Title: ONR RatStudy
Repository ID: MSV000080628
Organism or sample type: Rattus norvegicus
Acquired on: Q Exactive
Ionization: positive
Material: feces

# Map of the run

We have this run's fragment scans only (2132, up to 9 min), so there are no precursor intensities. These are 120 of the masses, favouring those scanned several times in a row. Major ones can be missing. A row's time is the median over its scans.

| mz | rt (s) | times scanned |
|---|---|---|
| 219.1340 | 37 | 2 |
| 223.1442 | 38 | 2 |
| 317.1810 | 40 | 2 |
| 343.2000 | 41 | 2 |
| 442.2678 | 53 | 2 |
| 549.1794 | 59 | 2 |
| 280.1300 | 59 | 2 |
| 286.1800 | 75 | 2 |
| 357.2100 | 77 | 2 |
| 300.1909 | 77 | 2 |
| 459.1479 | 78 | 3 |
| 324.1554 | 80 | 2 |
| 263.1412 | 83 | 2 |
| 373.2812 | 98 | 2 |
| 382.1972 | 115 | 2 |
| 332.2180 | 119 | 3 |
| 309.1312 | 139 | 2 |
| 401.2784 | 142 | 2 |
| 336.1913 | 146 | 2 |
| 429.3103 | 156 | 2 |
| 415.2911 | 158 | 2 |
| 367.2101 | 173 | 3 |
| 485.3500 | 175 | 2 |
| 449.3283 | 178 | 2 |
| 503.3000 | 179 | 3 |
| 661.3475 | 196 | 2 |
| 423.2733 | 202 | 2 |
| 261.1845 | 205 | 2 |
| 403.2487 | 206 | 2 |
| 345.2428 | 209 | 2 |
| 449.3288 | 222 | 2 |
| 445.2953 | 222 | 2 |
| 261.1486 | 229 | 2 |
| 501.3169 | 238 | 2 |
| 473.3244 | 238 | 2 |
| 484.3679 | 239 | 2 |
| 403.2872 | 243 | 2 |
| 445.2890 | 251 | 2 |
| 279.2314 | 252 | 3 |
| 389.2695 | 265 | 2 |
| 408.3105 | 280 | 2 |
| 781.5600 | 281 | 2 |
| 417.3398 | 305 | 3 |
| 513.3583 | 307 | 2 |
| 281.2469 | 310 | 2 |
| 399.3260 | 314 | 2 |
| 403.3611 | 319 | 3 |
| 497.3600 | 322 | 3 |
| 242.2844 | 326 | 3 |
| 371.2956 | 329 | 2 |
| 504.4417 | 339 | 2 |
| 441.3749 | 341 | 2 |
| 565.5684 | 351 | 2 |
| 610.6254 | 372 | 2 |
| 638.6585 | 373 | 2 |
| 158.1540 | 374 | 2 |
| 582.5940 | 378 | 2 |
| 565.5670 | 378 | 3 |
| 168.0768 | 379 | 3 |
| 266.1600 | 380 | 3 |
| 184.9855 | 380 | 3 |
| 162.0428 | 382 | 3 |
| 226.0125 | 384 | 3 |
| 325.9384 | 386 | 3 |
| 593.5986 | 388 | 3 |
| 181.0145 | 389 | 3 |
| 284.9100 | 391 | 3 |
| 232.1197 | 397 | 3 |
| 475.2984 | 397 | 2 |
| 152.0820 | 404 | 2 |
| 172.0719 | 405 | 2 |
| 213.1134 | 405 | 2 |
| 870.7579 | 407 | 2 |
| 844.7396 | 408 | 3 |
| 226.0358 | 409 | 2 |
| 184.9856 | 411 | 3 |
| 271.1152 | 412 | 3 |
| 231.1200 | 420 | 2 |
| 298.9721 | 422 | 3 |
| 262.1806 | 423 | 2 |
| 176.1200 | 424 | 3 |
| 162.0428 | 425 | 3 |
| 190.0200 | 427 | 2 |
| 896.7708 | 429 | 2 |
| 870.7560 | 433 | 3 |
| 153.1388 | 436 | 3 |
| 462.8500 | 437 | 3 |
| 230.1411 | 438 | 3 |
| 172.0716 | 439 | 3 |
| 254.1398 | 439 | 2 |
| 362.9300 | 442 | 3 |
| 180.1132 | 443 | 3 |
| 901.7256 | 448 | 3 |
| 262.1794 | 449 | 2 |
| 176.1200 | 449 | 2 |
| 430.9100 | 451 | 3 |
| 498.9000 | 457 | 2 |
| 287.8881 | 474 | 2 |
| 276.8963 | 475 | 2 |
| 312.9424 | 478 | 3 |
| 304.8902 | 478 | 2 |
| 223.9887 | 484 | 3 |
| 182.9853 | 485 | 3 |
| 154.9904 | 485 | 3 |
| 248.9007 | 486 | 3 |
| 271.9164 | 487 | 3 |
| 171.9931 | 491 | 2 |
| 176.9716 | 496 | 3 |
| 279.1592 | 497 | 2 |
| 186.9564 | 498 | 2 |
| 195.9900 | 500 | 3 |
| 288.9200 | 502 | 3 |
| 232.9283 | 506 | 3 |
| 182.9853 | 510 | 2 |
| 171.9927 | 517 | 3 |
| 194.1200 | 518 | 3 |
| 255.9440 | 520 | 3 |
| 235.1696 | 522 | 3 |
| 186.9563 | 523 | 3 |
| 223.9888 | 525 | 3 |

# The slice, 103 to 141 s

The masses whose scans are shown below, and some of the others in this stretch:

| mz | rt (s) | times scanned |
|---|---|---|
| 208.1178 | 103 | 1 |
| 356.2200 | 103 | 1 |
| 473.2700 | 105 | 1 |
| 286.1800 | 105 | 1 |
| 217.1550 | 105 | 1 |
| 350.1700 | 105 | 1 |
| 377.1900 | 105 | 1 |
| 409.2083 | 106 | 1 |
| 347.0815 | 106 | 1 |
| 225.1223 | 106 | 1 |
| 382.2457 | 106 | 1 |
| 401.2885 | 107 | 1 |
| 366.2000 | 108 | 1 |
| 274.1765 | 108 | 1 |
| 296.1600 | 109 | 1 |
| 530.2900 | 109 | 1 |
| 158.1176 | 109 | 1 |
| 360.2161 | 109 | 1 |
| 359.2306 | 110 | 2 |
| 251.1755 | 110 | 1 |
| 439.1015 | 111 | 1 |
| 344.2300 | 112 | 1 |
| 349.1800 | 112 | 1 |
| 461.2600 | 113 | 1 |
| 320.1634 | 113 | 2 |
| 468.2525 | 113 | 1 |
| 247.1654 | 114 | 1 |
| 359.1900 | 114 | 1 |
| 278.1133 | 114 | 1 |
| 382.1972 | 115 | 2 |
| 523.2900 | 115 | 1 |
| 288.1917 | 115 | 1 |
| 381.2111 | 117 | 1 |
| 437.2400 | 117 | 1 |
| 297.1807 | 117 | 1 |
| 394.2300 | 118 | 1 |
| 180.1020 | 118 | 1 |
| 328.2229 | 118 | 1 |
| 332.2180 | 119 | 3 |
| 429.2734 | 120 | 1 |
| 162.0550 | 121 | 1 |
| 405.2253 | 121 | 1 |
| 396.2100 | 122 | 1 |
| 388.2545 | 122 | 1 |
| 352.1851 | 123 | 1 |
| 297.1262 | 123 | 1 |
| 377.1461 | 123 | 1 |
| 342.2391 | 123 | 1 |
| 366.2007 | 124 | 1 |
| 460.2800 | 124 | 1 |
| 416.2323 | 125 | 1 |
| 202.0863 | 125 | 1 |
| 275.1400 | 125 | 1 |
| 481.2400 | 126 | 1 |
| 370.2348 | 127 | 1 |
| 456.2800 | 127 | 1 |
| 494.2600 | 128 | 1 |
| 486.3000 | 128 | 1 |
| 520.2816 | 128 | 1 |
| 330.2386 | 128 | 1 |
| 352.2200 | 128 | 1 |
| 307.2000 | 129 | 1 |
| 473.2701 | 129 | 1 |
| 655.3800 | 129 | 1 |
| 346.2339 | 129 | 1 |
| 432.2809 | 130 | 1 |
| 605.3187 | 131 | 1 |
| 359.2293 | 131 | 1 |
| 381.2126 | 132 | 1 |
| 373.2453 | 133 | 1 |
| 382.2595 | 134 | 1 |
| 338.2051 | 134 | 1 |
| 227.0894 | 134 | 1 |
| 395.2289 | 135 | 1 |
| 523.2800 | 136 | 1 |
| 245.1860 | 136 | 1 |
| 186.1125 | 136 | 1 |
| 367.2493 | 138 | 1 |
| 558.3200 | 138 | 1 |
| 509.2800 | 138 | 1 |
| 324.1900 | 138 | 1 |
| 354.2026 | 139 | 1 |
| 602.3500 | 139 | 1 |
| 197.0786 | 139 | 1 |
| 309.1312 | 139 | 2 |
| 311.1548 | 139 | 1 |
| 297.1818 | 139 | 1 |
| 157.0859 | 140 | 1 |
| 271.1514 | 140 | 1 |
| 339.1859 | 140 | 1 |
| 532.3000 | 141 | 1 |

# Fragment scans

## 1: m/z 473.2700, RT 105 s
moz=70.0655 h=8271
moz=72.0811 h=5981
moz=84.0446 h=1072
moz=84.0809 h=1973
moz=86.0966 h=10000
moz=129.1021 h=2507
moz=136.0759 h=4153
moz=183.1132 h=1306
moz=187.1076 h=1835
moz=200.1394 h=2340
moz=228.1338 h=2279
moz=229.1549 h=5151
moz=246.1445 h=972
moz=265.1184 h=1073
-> By mass alone: 86.0966 C5H12N+, 84.0809 C5H10N+, 84.0446 C4H6NO+, 72.0811 C4H10N+, 70.0655 C4H8N+. Commonly read as 86.0966 (leucine or isoleucine immonium), 84.0809 (lysine or pipecolate immonium), 70.0655 (proline immonium), though other structures fit.

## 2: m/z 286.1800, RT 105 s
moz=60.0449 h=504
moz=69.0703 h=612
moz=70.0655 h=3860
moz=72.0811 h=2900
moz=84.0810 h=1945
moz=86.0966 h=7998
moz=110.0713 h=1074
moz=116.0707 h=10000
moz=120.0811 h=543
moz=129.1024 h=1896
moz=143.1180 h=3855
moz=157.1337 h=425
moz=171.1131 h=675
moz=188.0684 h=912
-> By mass alone: 120.0811 C8H10N+, 116.0707 C5H10NO2+, 86.0966 C5H12N+, 84.0810 C5H10N+, 72.0811 C4H10N+, 70.0655 C4H8N+, 69.0703 C5H9+, 60.0449 C2H6NO+. Commonly read as 86.0966 (leucine or isoleucine immonium), 84.0810 (lysine or pipecolate immonium), 70.0655 (proline immonium), though other structures fit. Formula candidates: C18H24NO2+ 0.44.

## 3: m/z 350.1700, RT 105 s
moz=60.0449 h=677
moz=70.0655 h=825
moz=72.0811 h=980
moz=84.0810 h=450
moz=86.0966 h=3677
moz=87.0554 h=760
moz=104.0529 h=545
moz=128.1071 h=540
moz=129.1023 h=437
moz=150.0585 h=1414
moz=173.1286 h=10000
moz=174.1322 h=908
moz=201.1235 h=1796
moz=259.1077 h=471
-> By mass alone: 87.0554 C3H7N2O+, 86.0966 C5H12N+, 72.0811 C4H10N+, 70.0655 C4H8N+, 60.0449 C2H6NO+. Commonly read as 86.0966 (leucine or isoleucine immonium), though other structures fit.

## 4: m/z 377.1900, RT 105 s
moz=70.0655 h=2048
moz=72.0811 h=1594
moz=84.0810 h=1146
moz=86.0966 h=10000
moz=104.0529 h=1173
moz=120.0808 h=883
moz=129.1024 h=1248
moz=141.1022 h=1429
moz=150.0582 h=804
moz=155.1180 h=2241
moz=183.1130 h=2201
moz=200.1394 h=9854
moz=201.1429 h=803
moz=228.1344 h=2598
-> By mass alone: 120.0808 C8H10N+, 86.0966 C5H12N+, 84.0810 C5H10N+, 72.0811 C4H10N+, 70.0655 C4H8N+. Commonly read as 86.0966 (leucine or isoleucine immonium), 70.0655 (proline immonium), though other structures fit.

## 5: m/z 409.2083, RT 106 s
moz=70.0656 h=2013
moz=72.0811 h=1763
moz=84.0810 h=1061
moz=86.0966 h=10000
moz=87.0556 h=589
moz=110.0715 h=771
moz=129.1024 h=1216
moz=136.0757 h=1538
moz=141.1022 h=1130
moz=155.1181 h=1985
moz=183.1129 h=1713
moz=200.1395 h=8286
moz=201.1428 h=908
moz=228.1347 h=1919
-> Tentatively Asn-Ile-Tyr, CCC(C)C(NC(=O)C(N)CC(N)=O)C(=O)NC(Cc1ccc(O)cc1)C(=O)O or a related isomer (C19H28N4O6, [M+H]+). Confidence 0.52. Likely class: Polypeptides.
Fragment ions:
228.1347 C10H18N3O3+ (C9H11NO3 lost)
200.1395 C9H18N3O2+
183.1129 C9H15N2O2+
155.1181 C8H15N2O+
141.1022 C7H13N2O+
136.0757 C8H10NO+
129.1024 C6H13N2O+
110.0715 C5H8N3+
87.0556 C3H7N2O+
86.0966 C5H12N+
84.0810 C5H10N+
72.0811 C4H10N+
70.0656 C4H8N+
Possible structures for C19H28N4O6 [M+H]+ (probability):
Asn-Ile-Tyr, CCC(C)C(NC(=O)C(N)CC(N)=O)C(=O)NC(Cc1ccc(O)cc1)C(=O)O 18%
Asn-Leu-Tyr, CC(C)CC(NC(=O)C(N)CC(N)=O)C(=O)NC(Cc1ccc(O)cc1)C(=O)O 4%
Ile-Asn-Tyr, CCC(C)C(N)C(=O)NC(CC(N)=O)C(=O)NC(Cc1ccc(O)cc1)C(=O)O 4%
other 74%

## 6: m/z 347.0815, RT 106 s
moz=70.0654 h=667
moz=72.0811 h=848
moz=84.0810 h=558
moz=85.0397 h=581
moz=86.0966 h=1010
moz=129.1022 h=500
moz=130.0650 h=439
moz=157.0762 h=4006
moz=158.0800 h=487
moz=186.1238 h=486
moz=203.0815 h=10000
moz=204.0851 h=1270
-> By mass alone: 157.0762 C10H9N2+, 86.0966 C5H12N+, 85.0397 C3H5N2O+, 84.0810 C5H10N+, 72.0811 C4H10N+, 70.0654 C4H8N+. Formula candidates: C15H15N4O4S+ 0.14.

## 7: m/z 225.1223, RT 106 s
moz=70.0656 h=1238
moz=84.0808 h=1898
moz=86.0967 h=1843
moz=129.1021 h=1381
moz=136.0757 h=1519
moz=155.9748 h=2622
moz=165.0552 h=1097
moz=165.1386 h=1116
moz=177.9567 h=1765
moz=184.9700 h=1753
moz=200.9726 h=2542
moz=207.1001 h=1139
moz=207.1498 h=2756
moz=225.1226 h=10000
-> Ion formula probably C9H18N2NaO3+. The call may need more than this one scan.

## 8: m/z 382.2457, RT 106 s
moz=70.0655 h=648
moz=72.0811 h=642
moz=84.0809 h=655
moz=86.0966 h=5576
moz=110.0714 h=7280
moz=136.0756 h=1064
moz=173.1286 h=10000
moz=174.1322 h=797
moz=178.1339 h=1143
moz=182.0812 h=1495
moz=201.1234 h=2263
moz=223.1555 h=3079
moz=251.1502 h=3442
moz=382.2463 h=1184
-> Tentatively CCC(C)C(NC(=O)C(NC(=O)C(N)Cc1cnc[nH]1)C(C)CC)C(=O)O or a related isomer (C18H31N5O4, [M+H]+). Confidence 0.52. Likely class: Polypeptides.
Fragment ions:
382.2463 C18H32N5O4+ precursor
251.1502 C12H19N4O2+ (C6H13NO2 lost)
223.1555 C11H19N4O+ (C7H13NO3 lost)
201.1234 C9H17N2O3+ (C9H15N3O lost)
182.0812 C9H12NO3+
178.1339 C10H16N3+
173.1286 C8H17N2O2+
136.0756 C8H10NO+
110.0714 C5H8N3+
86.0966 C5H12N+
84.0809 C5H10N+
72.0811 C4H10N+
70.0655 C4H8N+
Possible structures for C18H31N5O4 [M+H]+ (probability):
CCC(C)C(NC(=O)C(NC(=O)C(N)Cc1cnc[nH]1)C(C)CC)C(=O)O 6%
CC(C)CC(NC(=O)C(CC(C)C)NC(=O)C(N)Cc1cnc[nH]1)C(=O)O 5%
CCC(C)C(NC(=O)C(CC(C)C)NC(=O)C(N)Cc1cnc[nH]1)C(=O)O 4%
CCC(C)C(NC(=O)C(N)Cc1cnc[nH]1)C(=O)NC(CC(C)C)C(=O)O 4%
other 81%

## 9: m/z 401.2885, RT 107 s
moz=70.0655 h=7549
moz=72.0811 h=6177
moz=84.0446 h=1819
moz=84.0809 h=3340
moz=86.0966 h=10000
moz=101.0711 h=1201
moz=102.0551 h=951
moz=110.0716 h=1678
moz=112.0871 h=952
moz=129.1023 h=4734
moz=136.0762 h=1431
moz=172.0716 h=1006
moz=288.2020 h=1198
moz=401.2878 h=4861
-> Tentatively Arg-Ile-Leu, CCC(C)C(NC(=O)C(N)CCCN=C(N)N)C(=O)NC(CC(C)C)C(=O)O or a related isomer (C18H36N6O4, [M+H]+). Confidence 0.50.
Fragment ions:
401.2878 C18H37N6O4+ precursor
288.2020 C12H26N5O3+ (C6H11NO lost)
172.0716 C6H10N3O3+
136.0762 C8H10NO+
129.1023 C6H13N2O+
112.0871 C5H10N3+
110.0716 C5H8N3+
102.0551 C4H8NO2+
101.0711 C4H9N2O+
86.0966 C5H12N+
84.0809 C5H10N+
84.0446 C4H6NO+
72.0811 C4H10N+
70.0655 C4H8N+

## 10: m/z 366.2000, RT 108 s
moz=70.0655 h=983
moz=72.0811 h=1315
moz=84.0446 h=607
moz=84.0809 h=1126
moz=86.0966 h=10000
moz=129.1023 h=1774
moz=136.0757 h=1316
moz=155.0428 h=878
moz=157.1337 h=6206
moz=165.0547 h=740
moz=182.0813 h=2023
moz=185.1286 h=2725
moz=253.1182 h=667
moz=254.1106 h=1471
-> Likely formula C18H27N3O5 ([M+H]+, ion C18H28N3O5+). Confidence 0.97. Likely class: Polypeptides.
Fragment ions:
253.1182 C12H17N2O4+ (C6H11NO lost)
185.1286 C9H17N2O2+ (C9H11NO3 lost)
182.0813 C9H12NO3+ (C9H16N2O2 lost)
165.0547 C9H9O3+
157.1337 C8H17N2O+
136.0757 C8H10NO+
129.1023 C6H13N2O+
86.0966 C5H12N+
84.0809 C5H10N+
84.0446 C4H6NO+
72.0811 C4H10N+
70.0655 C4H8N+
Possible structures for C18H27N3O5 [M+H]+ (probability):
Ile-Ala-Tyr, CCC(C)C(N)C(=O)NC(C)C(=O)NC(Cc1ccc(O)cc1)C(=O)O 17%
Ala-Ile-Tyr, CCC(C)C(NC(=O)C(C)N)C(=O)NC(Cc1ccc(O)cc1)C(=O)O 10%
Leu-Ala-Tyr, CC(C)CC(N)C(=O)NC(C)C(=O)NC(Cc1ccc(O)cc1)C(=O)O 6%
other 67%

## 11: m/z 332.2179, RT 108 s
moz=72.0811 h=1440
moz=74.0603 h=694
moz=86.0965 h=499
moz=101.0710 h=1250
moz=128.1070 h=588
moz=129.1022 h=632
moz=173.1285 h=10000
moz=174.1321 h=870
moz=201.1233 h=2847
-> Likely formula C15H29N3O5 ([M+H]+, ion C15H30N3O5+). Confidence 0.97.
Fragment ions:
201.1233 C9H17N2O3+ (C6H13NO2 lost)
173.1285 C8H17N2O2+ (C7H13NO3 lost)
129.1022 C6H13N2O+
128.1070 C7H14NO+
101.0710 C4H9N2O+
86.0965 C5H12N+
74.0603 C3H8NO+
72.0811 C4H10N+
Possible structures for C15H29N3O5 [M+H]+ (probability):
Thr-Val-Leu, CC(C)CC(NC(=O)C(NC(=O)C(N)C(C)O)C(C)C)C(=O)O 20%
Thr-Val-Ile, CCC(C)C(NC(=O)C(NC(=O)C(N)C(C)O)C(C)C)C(=O)O 14%
other 66%

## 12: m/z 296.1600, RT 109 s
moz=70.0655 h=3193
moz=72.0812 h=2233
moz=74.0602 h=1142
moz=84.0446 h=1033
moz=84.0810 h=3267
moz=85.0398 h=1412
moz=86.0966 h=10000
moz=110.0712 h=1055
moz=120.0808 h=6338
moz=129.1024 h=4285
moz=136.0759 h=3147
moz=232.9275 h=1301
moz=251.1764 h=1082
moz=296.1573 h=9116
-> Ion formula probably C12H23N3NaO4+. This ion alone may not settle the call. Confidence 0.67.
Fragment ions:
296.1573 C12H23N3NaO4+ precursor
136.0759 C8H10NO+
129.1024 C6H13N2O+ (C6H10NNaO3 lost)
120.0808 C8H10N+
110.0712 C5H8N3+ (C7H15NaO4 lost)
86.0966 C5H12N+
85.0398 C3H5N2O+
84.0810 C5H10N+
84.0446 C4H6NO+
74.0602 C3H8NO+
72.0812 C4H10N+
70.0655 C4H8N+

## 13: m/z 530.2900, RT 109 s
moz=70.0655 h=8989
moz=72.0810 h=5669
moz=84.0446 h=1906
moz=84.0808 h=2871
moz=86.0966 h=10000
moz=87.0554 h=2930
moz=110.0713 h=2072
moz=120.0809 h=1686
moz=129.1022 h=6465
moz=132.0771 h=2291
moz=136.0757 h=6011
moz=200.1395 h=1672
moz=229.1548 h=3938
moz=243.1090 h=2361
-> By mass alone: 120.0809 C8H10N+, 87.0554 C3H7N2O+, 86.0966 C5H12N+, 84.0808 C5H10N+, 84.0446 C4H6NO+, 72.0810 C4H10N+, 70.0655 C4H8N+. Commonly read as 120.0809 (phenylalanine immonium), 86.0966 (leucine or isoleucine immonium), 84.0808 (lysine or pipecolate immonium), though other structures fit.

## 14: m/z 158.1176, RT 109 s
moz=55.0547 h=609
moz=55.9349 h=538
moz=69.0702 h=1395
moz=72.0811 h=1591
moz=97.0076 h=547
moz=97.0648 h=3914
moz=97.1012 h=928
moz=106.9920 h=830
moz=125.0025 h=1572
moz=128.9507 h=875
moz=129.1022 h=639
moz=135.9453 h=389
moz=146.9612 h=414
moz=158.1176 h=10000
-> Likely formula C8H15NO2 ([M+H]+, ion C8H16NO2+). Confidence 0.80.
Fragment ions:
158.1176 C8H16NO2+ precursor
97.1012 C7H13+ (CH3NO2 lost)
97.0648 C6H9O+ (C2H7NO lost)
72.0811 C4H10N+ (C4H6O2 lost)
69.0702 C5H9+ (C3H7NO2 lost)
55.0547 C4H7+ (C4H9NO2 lost)

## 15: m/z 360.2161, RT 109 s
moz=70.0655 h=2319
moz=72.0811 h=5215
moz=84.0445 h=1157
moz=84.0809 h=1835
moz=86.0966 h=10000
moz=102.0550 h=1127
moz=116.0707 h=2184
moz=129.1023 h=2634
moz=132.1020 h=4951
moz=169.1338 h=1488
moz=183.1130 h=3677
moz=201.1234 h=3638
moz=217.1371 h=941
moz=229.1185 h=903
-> Tentatively Glu-Val-Ile, CCC(C)C(NC(=O)C(NC(=O)C(N)CCC(=O)O)C(C)C)C(=O)O or a related isomer (C16H29N3O6, [M+H]+). Confidence 0.52.
Fragment ions:
229.1185 C10H17N2O4+ (C6H13NO2 lost)
201.1234 C9H17N2O3+ (C7H13NO3 lost)
183.1130 C9H15N2O2+ (C7H15NO4 lost)
169.1338 C9H17N2O+ (C7H13NO5 lost)
132.1020 C6H14NO2+
129.1023 C6H13N2O+
116.0707 C5H10NO2+
102.0550 C4H8NO2+
86.0966 C5H12N+
84.0809 C5H10N+
84.0445 C4H6NO+
72.0811 C4H10N+
70.0655 C4H8N+
Possible structures for C16H29N3O6 [M+H]+ (probability):
Glu-Val-Ile, CCC(C)C(NC(=O)C(NC(=O)C(N)CCC(=O)O)C(C)C)C(=O)O 25%
Glu-Val-Leu, CC(C)CC(NC(=O)C(NC(=O)C(N)CCC(=O)O)C(C)C)C(=O)O 13%
other 62%

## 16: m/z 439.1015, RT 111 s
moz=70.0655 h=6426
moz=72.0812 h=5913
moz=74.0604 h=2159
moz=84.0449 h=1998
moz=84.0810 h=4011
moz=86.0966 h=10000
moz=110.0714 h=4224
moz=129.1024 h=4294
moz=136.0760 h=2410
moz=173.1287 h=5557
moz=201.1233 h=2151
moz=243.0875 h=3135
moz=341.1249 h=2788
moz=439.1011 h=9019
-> Likely formula C17H19N4O8P ([M+H]+, ion C17H20N4O8P+). Confidence 0.85. Likely class: Pteridines and derivatives. This scan alone may not settle the call.
Fragment ions:
439.1011 C17H20N4O8P+ precursor
341.1249 C17H17N4O4+ (H3PO4 lost)
136.0760 C8H10NO+
129.1024 C6H13N2O+
110.0714 C5H8N3+
86.0966 C5H12N+
84.0810 C5H10N+
84.0449 C4H6NO+
74.0604 C3H8NO+
72.0812 C4H10N+
70.0655 C4H8N+
Possible structures (probability):
Cc1cc2nc3c(O)nc(=O)nc-3n(CC(O)C(O)C3COP(=O)(O)O3)c2cc1C as [M+H]+ 16%
flavin mononucleotide, Cc1cc2nc3c(O)nc(=O)nc-3n(CC(O)C(O)C(O)COP(=O)(O)O)c2cc1C as [M+H-H2O]+ 3%
other 81%

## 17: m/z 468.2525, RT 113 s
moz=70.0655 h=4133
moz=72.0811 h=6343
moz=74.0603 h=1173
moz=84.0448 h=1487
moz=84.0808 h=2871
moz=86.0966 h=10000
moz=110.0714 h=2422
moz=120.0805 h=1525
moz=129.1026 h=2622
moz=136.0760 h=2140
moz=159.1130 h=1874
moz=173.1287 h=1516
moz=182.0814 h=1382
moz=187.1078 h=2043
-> By mass alone: 129.1026 C6H13N2O+, 120.0805 C8H10N+, 86.0966 C5H12N+, 84.0808 C5H10N+, 84.0448 C4H6NO+, 74.0603 C3H8NO+, 72.0811 C4H10N+, 70.0655 C4H8N+. Commonly read as 120.0805 (phenylalanine immonium), 86.0966 (leucine or isoleucine immonium), 84.0808 (lysine or pipecolate immonium), though other structures fit. Formula candidates: C23H38N3O5S+ 0.16.

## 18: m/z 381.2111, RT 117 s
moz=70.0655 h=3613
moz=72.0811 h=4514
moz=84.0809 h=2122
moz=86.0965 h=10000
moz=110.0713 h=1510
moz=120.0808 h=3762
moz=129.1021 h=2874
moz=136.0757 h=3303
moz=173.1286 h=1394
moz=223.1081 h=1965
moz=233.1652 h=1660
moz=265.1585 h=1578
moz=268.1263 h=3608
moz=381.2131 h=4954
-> Likely formula C16H30N4O5 ([M+Na]+, ion C16H30N4NaO5+). This ion alone may not settle the call. Confidence 0.85.
Fragment ions:
381.2131 C16H30N4NaO5+ precursor
268.1263 C10H19N3NaO4+ (C6H11NO lost)
233.1652 C14H21N2O+
173.1286 C8H17N2O2+
136.0757 C8H10NO+
129.1021 C6H13N2O+
120.0808 C8H10N+
110.0713 C5H8N3+
86.0965 C5H12N+
84.0809 C5H10N+
72.0811 C4H10N+
70.0655 C4H8N+

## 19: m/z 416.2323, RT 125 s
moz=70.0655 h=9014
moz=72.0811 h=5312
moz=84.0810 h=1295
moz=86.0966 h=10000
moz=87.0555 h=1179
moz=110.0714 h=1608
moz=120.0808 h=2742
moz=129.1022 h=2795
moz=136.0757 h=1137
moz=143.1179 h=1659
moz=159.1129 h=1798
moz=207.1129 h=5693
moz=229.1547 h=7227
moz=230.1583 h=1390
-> Ion formula probably C21H30N5O4+. Confidence 0.59.
Fragment ions:
229.1547 C11H21N2O3+ (C10H9N3O lost)
207.1129 C11H15N2O2+
159.1129 C7H15N2O2+
143.1179 C7H15N2O+
136.0757 C8H10NO+
129.1022 C6H13N2O+
120.0808 C8H10N+
110.0714 C5H8N3+
87.0555 C3H7N2O+
86.0966 C5H12N+
84.0810 C5H10N+
72.0811 C4H10N+
70.0655 C4H8N+

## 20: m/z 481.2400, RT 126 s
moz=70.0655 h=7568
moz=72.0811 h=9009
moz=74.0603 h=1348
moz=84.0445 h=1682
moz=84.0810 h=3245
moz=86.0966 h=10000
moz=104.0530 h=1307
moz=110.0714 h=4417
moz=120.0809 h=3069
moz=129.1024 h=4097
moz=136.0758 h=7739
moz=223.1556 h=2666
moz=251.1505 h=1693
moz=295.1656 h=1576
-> By mass alone: 120.0809 C8H10N+, 86.0966 C5H12N+, 84.0810 C5H10N+, 84.0445 C4H6NO+, 74.0603 C3H8NO+, 72.0811 C4H10N+, 70.0655 C4H8N+. Commonly read as 120.0809 (phenylalanine immonium), 86.0966 (leucine or isoleucine immonium), 84.0810 (lysine or pipecolate immonium), though other structures fit.

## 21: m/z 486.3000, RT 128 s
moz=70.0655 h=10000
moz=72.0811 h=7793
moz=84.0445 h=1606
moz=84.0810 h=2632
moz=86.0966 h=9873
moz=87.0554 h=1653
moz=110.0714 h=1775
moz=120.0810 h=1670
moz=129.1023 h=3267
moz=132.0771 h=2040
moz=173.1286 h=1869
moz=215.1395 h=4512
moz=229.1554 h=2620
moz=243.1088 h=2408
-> By mass alone: 120.0810 C8H10N+, 87.0554 C3H7N2O+, 86.0966 C5H12N+, 84.0810 C5H10N+, 84.0445 C4H6NO+, 72.0811 C4H10N+, 70.0655 C4H8N+. Commonly read as 120.0810 (phenylalanine immonium), 86.0966 (leucine or isoleucine immonium), 84.0810 (lysine or pipecolate immonium), though other structures fit. Formula candidates: C24H44N3O5S+ 0.12.

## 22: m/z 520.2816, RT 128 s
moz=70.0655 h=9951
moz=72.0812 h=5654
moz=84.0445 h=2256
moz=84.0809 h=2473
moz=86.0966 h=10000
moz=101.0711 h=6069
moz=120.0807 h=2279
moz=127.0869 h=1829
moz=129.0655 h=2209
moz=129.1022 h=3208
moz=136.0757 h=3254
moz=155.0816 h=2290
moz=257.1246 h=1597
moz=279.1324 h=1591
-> By mass alone: 129.0655 C5H9N2O2+, 127.0869 C6H11N2O+, 120.0807 C8H10N+, 101.0711 C4H9N2O+, 86.0966 C5H12N+, 84.0809 C5H10N+, 84.0445 C4H6NO+, 72.0812 C4H10N+, 70.0655 C4H8N+. Commonly read as 120.0807 (phenylalanine immonium), 86.0966 (leucine or isoleucine immonium), 84.0809 (lysine or pipecolate immonium), though other structures fit. Formula candidates: C30H38N3O5+ 0.08.

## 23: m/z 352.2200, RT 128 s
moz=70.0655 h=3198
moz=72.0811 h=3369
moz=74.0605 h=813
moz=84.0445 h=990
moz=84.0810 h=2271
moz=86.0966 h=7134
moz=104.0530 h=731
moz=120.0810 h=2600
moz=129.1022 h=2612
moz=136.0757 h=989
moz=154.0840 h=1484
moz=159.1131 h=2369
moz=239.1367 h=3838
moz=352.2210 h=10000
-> Likely formula C16H31N3O4 ([M+Na]+, ion C16H31N3NaO4+). Confidence 0.74.
Fragment ions:
352.2210 C16H31N3NaO4+ precursor
239.1367 C10H20N2NaO3+ (C6H11NO lost)
159.1131 C7H15N2O2+ (C9H16NNaO2 lost)
154.0840 C6H13NNaO2+ (C10H18N2O2 lost)
136.0757 C8H10NO+
129.1022 C6H13N2O+
120.0810 C8H10N+
86.0966 C5H12N+
84.0810 C5H10N+
84.0445 C4H6NO+
74.0605 C3H8NO+
72.0811 C4H10N+
70.0655 C4H8N+
Possible structures for C16H31N3O4 [M+Na]+ (probability):
Val-Val-Ile, CCC(C)C(NC(=O)C(NC(=O)C(N)C(C)C)C(C)C)C(=O)O 10%
Val-Val-Leu, CC(C)CC(NC(=O)C(NC(=O)C(N)C(C)C)C(C)C)C(=O)O 3%
other 87%

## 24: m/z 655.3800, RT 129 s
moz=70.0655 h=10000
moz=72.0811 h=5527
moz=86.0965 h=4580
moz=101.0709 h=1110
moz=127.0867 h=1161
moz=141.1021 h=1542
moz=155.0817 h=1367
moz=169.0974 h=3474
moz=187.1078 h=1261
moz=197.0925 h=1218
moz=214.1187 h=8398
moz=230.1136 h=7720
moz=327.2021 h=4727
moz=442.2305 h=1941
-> By mass alone: 101.0709 C4H9N2O+, 86.0965 C5H12N+, 72.0811 C4H10N+, 70.0655 C4H8N+. Commonly read as 86.0965 (leucine or isoleucine immonium), 70.0655 (proline immonium), though other structures fit.

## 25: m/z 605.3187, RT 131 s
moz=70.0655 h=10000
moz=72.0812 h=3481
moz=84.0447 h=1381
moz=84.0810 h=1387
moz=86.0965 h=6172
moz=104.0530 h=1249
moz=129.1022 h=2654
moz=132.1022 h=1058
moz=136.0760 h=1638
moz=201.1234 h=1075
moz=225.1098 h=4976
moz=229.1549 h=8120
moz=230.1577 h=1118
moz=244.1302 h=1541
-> By mass alone: 136.0760 C8H10NO+, 132.1022 C6H14NO2+, 86.0965 C5H12N+, 84.0810 C5H10N+, 84.0447 C4H6NO+, 72.0812 C4H10N+, 70.0655 C4H8N+. Commonly read as 136.0760 (tyrosine immonium), 86.0965 (leucine or isoleucine immonium), 70.0655 (proline immonium), though other structures fit.

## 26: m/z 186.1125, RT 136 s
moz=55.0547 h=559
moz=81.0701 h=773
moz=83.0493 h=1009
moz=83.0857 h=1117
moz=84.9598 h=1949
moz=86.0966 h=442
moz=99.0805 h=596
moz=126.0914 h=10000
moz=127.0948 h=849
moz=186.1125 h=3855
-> Likely formula C9H15NO3 ([M+H]+, ion C9H16NO3+). Confidence 0.87.
Fragment ions:
186.1125 C9H16NO3+ precursor
126.0914 C7H12NO+ (C2H4O2 lost)
99.0805 C6H11O+ (C3H5NO2 lost)
86.0966 C5H12N+ (C4H4O3 lost)
83.0857 C6H11+ (C3H5NO3 lost)
83.0493 C5H7O+ (C4H9NO2 lost)
81.0701 C6H9+ (C3H7NO3 lost)
55.0547 C4H7+ (C5H9NO3 lost)

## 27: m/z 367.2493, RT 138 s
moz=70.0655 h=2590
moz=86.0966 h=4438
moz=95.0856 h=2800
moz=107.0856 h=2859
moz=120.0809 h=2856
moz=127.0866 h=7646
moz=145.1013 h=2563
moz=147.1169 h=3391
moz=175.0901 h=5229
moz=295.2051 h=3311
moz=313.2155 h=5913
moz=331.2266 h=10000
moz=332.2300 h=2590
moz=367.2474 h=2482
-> By mass alone: 147.1169 C11H15+, 145.1013 C11H13+, 120.0809 C8H10N+, 107.0856 C8H11+, 95.0856 C7H11+, 86.0966 C5H12N+, 70.0655 C4H8N+. Commonly read as 120.0809 (phenylalanine immonium), 86.0966 (leucine or isoleucine immonium), 70.0655 (proline immonium), though other structures fit.

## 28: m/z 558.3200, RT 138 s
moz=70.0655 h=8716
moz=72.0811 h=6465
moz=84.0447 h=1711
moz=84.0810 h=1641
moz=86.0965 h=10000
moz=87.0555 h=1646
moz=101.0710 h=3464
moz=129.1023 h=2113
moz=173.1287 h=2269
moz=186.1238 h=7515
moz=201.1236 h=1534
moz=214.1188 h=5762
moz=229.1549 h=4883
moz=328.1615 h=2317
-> By mass alone: 101.0710 C4H9N2O+, 87.0555 C3H7N2O+, 86.0965 C5H12N+, 84.0810 C5H10N+, 84.0447 C4H6NO+, 72.0811 C4H10N+, 70.0655 C4H8N+. Commonly read as 86.0965 (leucine or isoleucine immonium), 84.0810 (lysine or pipecolate immonium), 84.0447 (glutamate or glutamine fragment), though other structures fit.

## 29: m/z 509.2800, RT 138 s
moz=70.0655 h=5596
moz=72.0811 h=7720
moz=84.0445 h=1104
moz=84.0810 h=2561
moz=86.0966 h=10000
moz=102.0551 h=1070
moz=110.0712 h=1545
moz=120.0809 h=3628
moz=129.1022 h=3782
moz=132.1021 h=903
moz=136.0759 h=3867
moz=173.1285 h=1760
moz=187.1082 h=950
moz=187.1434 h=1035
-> By mass alone: 120.0809 C8H10N+, 102.0551 C4H8NO2+, 86.0966 C5H12N+, 84.0810 C5H10N+, 84.0445 C4H6NO+, 72.0811 C4H10N+, 70.0655 C4H8N+. Commonly read as 120.0809 (phenylalanine immonium), 86.0966 (leucine or isoleucine immonium), 84.0810 (lysine or pipecolate immonium), though other structures fit. Formula candidates: C33H37N2O3+ 0.18.

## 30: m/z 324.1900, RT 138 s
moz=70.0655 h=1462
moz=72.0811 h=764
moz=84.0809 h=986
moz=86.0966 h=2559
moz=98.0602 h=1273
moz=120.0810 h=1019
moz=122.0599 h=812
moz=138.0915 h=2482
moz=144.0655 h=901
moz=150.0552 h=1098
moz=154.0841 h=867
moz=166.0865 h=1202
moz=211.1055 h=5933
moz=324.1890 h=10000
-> Ion formula probably C14H27N3NaO4+. Confidence 0.55.
Fragment ions:
324.1890 C14H27N3NaO4+ precursor
211.1055 C8H16N2NaO3+ (C6H11NO lost)
166.0865 C9H12NO2+
154.0841 C6H13NNaO2+ (C8H14N2O2 lost)
150.0552 C8H8NO2+
144.0655 C6H10NO3+ (C8H17N2NaO lost)
138.0915 C8H12NO+ (C6H15N2NaO3 lost)
122.0599 C7H8NO+
120.0810 C8H10N+
98.0602 C5H8NO+
86.0966 C5H12N+
84.0809 C5H10N+
72.0811 C4H10N+
70.0655 C4H8N+

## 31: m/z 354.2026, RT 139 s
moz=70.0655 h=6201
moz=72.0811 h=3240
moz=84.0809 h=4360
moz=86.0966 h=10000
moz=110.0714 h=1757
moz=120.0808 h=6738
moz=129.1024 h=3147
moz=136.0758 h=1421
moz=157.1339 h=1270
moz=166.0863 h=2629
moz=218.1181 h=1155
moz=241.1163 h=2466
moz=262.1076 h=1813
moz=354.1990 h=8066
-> By mass alone: 157.1339 C8H17N2O+, 120.0808 C8H10N+, 86.0966 C5H12N+, 84.0809 C5H10N+, 72.0811 C4H10N+, 70.0655 C4H8N+. Commonly read as 120.0808 (phenylalanine immonium), 86.0966 (leucine or isoleucine immonium), 84.0809 (lysine or pipecolate immonium), though other structures fit. Formula candidates: C17H28N3O5+ 0.28.

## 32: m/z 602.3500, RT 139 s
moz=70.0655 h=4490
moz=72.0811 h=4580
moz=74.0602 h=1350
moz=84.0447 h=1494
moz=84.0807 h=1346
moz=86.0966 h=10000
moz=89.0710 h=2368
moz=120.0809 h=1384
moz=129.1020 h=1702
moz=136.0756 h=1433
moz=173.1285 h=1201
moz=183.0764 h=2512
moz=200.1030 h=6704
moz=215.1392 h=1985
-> By mass alone: 120.0809 C8H10N+, 89.0710 C3H9N2O+, 86.0966 C5H12N+, 84.0807 C5H10N+, 84.0447 C4H6NO+, 74.0602 C3H8NO+, 72.0811 C4H10N+, 70.0655 C4H8N+. Commonly read as 86.0966 (leucine or isoleucine immonium), 70.0655 (proline immonium), though other structures fit.

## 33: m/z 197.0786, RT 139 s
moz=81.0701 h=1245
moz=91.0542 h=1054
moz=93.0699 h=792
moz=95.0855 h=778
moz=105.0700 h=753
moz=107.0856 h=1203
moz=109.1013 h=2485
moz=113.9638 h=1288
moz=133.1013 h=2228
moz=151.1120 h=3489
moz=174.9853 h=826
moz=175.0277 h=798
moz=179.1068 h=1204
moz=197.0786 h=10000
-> Likely formula C8H14O4 ([M+Na]+, ion C8H14NaO4+).

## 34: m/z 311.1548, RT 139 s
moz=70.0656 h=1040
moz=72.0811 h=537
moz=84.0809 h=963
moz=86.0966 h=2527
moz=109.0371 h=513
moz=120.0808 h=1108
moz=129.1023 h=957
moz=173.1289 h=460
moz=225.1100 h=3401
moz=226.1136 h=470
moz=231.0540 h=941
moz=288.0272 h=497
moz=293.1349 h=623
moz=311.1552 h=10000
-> By mass alone: 120.0808 C8H10N+, 86.0966 C5H12N+, 84.0809 C5H10N+, 72.0811 C4H10N+, 70.0656 C4H8N+. Commonly read as 120.0808 (phenylalanine immonium), 86.0966 (leucine or isoleucine immonium), 84.0809 (lysine or pipecolate immonium), though other structures fit.

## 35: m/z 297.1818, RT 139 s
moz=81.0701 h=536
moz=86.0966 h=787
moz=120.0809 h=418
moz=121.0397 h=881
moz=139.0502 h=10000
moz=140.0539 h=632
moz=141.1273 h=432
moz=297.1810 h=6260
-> Ion formula probably C15H25N2O4+. The call may need more than this one scan. Confidence 0.61.
Fragment ions:
297.1810 C15H25N2O4+ precursor
141.1273 C9H17O+ (C6H8N2O3 lost)
139.0502 C6H7N2O2+ (C9H18O2 lost)
121.0397 C6H5N2O+ (C9H20O3 lost)
120.0809 C8H10N+ (C7H15NO4 lost)
86.0966 C5H12N+
81.0701 C6H9+

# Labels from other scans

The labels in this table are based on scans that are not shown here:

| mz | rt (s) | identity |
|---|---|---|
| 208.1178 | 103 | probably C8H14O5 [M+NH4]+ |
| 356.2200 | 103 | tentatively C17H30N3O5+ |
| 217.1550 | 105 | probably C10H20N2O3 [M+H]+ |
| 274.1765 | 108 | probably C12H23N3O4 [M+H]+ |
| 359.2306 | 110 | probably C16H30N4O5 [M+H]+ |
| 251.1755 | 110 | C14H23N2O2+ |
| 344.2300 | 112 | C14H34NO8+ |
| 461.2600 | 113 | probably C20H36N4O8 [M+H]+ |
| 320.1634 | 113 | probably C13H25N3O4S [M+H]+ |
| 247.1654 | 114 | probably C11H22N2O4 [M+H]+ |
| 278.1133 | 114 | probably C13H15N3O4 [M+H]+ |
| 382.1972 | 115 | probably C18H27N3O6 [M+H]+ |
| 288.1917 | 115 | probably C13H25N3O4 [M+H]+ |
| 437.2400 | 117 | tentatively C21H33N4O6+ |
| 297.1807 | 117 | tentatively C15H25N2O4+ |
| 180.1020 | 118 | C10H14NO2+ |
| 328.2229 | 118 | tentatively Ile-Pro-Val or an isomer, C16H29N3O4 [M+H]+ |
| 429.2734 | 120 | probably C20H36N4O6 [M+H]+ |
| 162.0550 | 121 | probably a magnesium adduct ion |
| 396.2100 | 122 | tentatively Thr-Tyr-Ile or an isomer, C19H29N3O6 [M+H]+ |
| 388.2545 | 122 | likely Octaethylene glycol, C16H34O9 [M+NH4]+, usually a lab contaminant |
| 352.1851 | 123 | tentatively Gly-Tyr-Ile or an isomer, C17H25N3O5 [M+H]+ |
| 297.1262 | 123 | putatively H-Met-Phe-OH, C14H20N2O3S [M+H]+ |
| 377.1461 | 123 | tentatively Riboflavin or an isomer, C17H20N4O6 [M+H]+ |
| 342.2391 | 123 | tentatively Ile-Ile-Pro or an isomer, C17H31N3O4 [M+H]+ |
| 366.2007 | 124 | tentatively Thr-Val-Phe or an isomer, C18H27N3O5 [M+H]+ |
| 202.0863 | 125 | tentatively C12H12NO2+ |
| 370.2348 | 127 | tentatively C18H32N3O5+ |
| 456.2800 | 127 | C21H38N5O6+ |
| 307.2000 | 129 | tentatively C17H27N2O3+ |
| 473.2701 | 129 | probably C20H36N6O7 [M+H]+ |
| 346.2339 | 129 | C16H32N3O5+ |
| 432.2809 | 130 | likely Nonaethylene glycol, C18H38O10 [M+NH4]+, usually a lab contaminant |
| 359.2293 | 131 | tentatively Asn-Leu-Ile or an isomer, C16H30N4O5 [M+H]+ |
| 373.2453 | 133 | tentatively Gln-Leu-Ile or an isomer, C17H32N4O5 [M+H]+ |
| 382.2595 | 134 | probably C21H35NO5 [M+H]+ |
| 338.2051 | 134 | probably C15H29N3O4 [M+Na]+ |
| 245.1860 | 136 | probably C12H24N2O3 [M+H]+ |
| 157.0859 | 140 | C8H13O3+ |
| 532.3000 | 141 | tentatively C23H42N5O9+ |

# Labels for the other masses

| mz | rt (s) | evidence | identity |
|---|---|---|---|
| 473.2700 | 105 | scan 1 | not assigned |
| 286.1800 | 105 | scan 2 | not assigned |
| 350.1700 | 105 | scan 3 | not assigned |
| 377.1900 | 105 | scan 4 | not assigned |
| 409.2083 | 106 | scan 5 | tentatively Asn-Ile-Tyr or an isomer, C19H28N4O6 [M+H]+ |
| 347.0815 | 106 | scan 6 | not assigned |
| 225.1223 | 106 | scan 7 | tentatively C9H18N2NaO3+ |
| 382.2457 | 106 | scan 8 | tentatively CCC(C)C(NC(=O)C(NC(=O)C(N)Cc1cnc[nH]1)C(C)CC)C(=O)O or an isomer, C18H31N5O4 [M+H]+ |
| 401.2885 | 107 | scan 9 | tentatively Arg-Ile-Leu or an isomer, C18H36N6O4 [M+H]+ |
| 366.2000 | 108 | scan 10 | probably C18H27N3O5 [M+H]+ |
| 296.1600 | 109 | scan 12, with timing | probably [M+Na]+ of the molecule that gives 274.1765 (C12H23N3O4) |
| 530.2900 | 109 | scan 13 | not assigned |
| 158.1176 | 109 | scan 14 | probably C8H15NO2 [M+H]+ |
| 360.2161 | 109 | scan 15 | tentatively Glu-Val-Ile or an isomer, C16H29N3O6 [M+H]+ |
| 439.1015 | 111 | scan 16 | probably C17H19N4O8P [M+H]+ |
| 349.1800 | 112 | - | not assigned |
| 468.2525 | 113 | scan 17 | not assigned |
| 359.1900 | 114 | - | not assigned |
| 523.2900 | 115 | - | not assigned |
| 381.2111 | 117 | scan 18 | probably C16H30N4O5 [M+Na]+ |
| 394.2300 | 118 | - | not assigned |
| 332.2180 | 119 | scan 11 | probably C15H29N3O5 [M+H]+ |
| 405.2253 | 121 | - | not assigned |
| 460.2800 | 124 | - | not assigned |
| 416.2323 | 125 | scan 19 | tentatively C21H30N5O4+ |
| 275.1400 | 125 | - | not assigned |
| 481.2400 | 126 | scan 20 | not assigned |
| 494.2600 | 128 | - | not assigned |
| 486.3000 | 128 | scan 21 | not assigned |
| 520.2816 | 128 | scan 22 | not assigned |
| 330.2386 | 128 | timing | probably [M+H]+ of the molecule that gives 352.2200 (C16H31N3O4) |
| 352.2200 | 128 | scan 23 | probably C16H31N3O4 [M+Na]+ |
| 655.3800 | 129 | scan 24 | not assigned |
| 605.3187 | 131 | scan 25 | not assigned |
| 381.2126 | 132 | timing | probably [M+Na]+ of the molecule that gives 359.2293 (tentatively Asn-Leu-Ile or an isomer) |
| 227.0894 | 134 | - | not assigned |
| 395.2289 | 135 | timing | probably [M+Na]+ of the molecule that gives 373.2453 (tentatively Gln-Leu-Ile or an isomer) |
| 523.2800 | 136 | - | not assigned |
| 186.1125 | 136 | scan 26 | probably C9H15NO3 [M+H]+ |
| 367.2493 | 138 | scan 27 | not assigned |
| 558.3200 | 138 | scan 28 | not assigned |
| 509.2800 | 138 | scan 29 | not assigned |
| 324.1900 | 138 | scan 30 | tentatively C14H27N3NaO4+ |
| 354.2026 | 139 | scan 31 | not assigned |
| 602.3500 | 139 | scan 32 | not assigned |
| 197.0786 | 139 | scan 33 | probably C8H14O4 [M+Na]+ |
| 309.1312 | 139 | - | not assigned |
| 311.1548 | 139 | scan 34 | not assigned |
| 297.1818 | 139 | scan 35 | tentatively C15H25N2O4+ |
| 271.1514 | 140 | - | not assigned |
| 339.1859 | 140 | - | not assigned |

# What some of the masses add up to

- At 108 s, 2 masses probably come from one molecule, C12H23N3O4: 274.1765 [M+H]+ and 296.1600 [M+Na]+.
- At 128 s, 2 masses probably come from one molecule, C16H31N3O4: 352.2200 [M+Na]+ and 330.2386 [M+H]+.
- At 131 s, 2 masses probably come from one molecule, tentatively Asn-Leu-Ile or an isomer (C16H30N4O5): 359.2293 [M+H]+ and 381.2126 [M+Na]+.
- At 133 s, 2 masses probably come from one molecule, tentatively Gln-Leu-Ile or an isomer (C17H32N4O5): 373.2453 [M+H]+ and 395.2289 [M+Na]+.